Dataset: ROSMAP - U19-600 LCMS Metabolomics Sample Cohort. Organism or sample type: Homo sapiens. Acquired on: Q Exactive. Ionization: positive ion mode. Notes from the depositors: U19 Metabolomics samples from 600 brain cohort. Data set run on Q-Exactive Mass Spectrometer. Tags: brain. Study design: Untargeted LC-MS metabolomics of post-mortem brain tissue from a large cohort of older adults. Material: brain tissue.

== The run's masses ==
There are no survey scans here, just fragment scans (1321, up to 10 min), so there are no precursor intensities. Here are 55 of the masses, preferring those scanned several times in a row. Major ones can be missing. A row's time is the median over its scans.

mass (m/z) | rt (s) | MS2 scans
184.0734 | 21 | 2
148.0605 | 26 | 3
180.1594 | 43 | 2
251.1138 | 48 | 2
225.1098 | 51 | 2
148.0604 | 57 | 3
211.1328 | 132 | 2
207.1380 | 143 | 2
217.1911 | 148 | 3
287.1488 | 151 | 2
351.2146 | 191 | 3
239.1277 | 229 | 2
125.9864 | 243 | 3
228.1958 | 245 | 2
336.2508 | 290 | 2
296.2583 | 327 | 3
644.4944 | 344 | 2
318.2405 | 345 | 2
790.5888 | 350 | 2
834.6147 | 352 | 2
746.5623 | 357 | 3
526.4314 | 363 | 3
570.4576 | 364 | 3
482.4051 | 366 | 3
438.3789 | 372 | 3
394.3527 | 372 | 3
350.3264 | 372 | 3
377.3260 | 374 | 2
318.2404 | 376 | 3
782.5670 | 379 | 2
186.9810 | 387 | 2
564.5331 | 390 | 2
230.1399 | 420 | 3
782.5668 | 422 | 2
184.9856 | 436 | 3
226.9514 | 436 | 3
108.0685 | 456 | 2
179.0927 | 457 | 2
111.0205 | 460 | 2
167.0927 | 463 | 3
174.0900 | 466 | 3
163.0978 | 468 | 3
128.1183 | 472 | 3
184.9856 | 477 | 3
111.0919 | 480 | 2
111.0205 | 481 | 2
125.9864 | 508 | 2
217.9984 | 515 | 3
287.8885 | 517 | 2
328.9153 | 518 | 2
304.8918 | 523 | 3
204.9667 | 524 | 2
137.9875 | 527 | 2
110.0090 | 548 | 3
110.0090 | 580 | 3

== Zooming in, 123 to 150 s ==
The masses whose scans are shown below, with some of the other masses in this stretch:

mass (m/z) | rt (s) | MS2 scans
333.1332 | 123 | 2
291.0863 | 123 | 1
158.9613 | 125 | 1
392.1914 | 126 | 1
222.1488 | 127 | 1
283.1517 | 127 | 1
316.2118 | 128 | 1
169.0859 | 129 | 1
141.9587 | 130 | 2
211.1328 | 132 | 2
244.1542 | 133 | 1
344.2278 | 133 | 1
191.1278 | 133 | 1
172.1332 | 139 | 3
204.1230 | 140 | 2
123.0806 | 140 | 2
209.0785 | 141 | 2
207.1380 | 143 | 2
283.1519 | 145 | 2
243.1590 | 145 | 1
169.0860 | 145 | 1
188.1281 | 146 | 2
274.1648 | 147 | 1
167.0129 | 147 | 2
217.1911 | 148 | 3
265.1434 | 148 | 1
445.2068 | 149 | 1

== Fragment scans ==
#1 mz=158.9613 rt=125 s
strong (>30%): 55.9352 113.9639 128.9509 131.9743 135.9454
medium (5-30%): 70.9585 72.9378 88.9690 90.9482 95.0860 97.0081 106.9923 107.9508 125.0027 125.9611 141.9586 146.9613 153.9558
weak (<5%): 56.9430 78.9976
Likely salt cluster ion. (p = 0.80)

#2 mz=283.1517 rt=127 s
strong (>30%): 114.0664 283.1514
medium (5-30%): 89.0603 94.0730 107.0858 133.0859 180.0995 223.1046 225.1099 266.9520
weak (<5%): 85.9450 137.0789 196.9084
Composition C13H24NaO5+; not identified further. This scan alone may not settle the call.

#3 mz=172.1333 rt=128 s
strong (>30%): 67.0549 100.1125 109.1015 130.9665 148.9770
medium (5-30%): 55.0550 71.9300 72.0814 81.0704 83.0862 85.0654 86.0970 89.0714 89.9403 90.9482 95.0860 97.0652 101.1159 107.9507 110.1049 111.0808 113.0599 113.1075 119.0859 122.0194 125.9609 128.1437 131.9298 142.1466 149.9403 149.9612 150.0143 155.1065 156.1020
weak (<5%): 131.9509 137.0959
Composition C9H18NO2+; not identified further. Some main peaks are unassigned, so the spectrum may be mixed.

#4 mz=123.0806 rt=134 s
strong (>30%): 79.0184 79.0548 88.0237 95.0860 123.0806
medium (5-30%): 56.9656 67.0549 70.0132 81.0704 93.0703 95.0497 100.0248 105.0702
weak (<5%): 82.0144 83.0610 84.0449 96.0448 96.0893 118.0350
Likely formula C8H10O ([M+H]+, ion C8H11O+). (p = 0.86).
Peak assignments:
  67.0549 C5H7+ loss of C3H4O
  79.0184 C5H3O+ loss of C3H8
  79.0548 C6H7+ loss of C2H4O
  81.0704 C6H9+ loss of C2H2O
  93.0703 C7H9+ loss of CH2O
  95.0497 C6H7O+ loss of C2H4
  95.0860 C7H11+ loss of CO
  105.0702 C8H9+ loss of H2O
  123.0806 C8H11O+ precursor

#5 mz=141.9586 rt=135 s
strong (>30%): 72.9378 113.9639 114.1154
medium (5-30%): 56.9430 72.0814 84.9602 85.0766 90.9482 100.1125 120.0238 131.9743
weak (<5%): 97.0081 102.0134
Likely inorganic or metal-containing ion. (p = 0.80)

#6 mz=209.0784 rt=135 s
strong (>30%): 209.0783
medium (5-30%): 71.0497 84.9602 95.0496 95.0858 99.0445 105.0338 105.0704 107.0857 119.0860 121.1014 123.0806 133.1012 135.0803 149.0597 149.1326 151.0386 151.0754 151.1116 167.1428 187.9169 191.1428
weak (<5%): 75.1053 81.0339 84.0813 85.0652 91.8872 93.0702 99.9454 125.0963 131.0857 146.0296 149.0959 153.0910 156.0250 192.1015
Fragments with one fitting formula: 125.0963 C8H13O+, 123.0806 C8H11O+, 107.0857 C8H11+, 99.0445 C5H7O2+, 95.0858 C7H11+, 95.0496 C6H7O+, 93.0702 C7H9+, 85.0652 C5H9O+, 81.0339 C5H5O+. No confident formula. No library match.

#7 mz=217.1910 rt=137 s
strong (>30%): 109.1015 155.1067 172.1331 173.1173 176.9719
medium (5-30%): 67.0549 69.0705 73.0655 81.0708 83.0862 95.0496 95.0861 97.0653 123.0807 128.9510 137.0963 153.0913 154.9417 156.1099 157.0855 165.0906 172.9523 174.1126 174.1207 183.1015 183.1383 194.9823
Tentative composition C11H25N2O2+. Another ion of the same compound would help confirm this. Some main peaks are unassigned, so the spectrum may be mixed.

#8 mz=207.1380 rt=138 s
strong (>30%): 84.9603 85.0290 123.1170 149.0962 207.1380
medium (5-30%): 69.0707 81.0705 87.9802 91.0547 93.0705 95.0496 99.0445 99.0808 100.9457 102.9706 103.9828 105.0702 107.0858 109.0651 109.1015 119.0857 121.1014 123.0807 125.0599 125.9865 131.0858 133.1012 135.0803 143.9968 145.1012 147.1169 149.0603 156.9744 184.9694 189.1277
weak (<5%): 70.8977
Likely formula C13H18O2 ([M+H]+, ion C13H19O2+). (p = 0.87).
Peak assignments:
  69.0707 C5H9+
  81.0705 C6H9+
  85.0290 C4H5O2+
  91.0547 C7H7+
  93.0705 C7H9+
  95.0496 C6H7O+
  99.0445 C5H7O2+
  99.0808 C6H11O+
  105.0702 C8H9+
  107.0858 C8H11+
  109.0651 C7H9O+ loss of C6H10O
  109.1015 C8H13+ loss of C5H6O2
  119.0857 C9H11+ loss of C4H8O2
  121.1014 C9H13+ loss of C4H6O2
  123.0807 C8H11O+ loss of C5H8O
  123.1170 C9H15+ loss of C4H4O2
  125.0599 C7H9O2+ loss of C6H10
  131.0858 C10H11+ loss of C3H8O2
  133.1012 C10H13+ loss of C3H6O2
  135.0803 C9H11O+ loss of C4H8O
  145.1012 C11H13+ loss of C2H6O2
  147.1169 C11H15+ loss of C2H4O2
  149.0603 C9H9O2+ loss of C4H10
  149.0962 C10H13O+ loss of C3H6O
  189.1277 C13H17O+ loss of H2O
  207.1380 C13H19O2+ precursor

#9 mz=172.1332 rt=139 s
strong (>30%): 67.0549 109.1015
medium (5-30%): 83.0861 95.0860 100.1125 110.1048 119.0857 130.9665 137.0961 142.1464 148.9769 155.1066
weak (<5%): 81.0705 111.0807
Likely formula C9H14O2 ([M+NH4]+, ion C9H18NO2+). (p = 0.90).
Peak assignments:
  67.0549 C5H7+
  81.0705 C6H9+ loss of C3H9NO2
  83.0861 C6H11+ loss of C3H7NO2
  95.0860 C7H11+ loss of C2H7NO2
  109.1015 C8H13+ loss of CH5NO2
  111.0807 C7H11O+ loss of C2H7NO
  119.0857 C9H11+ loss of 2 H2O + NH3
  137.0961 C9H13O+ loss of H2O + NH3
  155.1066 C9H15O2+ loss of NH3

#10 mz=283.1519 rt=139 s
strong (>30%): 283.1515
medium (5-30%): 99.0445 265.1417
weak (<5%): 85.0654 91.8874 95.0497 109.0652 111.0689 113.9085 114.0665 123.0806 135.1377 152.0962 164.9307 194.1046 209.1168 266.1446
Likely formula C13H24O5 ([M+Na]+, ion C13H24NaO5+). This scan alone may not settle the call. (p = 0.83).
Peak assignments:
  85.0654 C5H9O+
  95.0497 C6H7O+
  99.0445 C5H7O2+
  109.0652 C7H9O+
  123.0806 C8H11O+
  209.1168 C12H17O3+
  265.1417 C13H22NaO4+ loss of H2O
  283.1515 C13H24NaO5+ precursor

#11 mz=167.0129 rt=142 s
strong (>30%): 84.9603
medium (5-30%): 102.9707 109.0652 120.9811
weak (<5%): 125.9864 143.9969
Likely inorganic or metal-containing ion. (p = 0.80)

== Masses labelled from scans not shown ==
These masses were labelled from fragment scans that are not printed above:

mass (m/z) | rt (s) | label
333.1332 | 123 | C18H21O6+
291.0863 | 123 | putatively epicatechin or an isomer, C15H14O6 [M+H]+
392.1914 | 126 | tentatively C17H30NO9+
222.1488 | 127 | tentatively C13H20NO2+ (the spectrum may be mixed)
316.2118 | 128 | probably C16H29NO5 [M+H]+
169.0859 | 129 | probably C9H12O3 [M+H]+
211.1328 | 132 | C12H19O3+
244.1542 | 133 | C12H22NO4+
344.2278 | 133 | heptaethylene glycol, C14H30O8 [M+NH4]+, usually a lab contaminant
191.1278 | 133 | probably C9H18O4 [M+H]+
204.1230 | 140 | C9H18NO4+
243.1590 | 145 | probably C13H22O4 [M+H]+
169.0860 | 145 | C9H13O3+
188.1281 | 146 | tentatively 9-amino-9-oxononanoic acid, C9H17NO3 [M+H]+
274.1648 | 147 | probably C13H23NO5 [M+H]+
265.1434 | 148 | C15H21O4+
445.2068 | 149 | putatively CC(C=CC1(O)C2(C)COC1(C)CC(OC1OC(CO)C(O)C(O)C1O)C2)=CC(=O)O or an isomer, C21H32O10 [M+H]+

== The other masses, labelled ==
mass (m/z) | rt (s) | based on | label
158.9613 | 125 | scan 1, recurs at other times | probably a salt cluster ion (perhaps background, or a peak's tail)
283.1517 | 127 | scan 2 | probably C13H24NaO5+
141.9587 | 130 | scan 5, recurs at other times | probably an inorganic or metal-containing ion (perhaps background, or a peak's tail)
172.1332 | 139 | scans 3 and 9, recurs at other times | probably C9H14O2 [M+NH4]+ (perhaps background, or a peak's tail)
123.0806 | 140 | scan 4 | probably C8H10O [M+H]+
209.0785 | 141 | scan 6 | unassigned
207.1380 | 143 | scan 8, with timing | probably [M+H-2H2O]+ of the molecule that gives 243.1590 (C13H22O4)
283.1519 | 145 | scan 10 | probably C13H24O5 [M+Na]+
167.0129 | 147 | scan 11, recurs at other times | probably an inorganic or metal-containing ion (perhaps background, or a peak's tail)
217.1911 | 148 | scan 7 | tentatively C11H25N2O2+ (the spectrum may be mixed)

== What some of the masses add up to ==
- At 145 s, 2 masses probably come from one molecule, C13H22O4: 243.1590 [M+H]+ and 207.1380 [M+H-2H2O]+.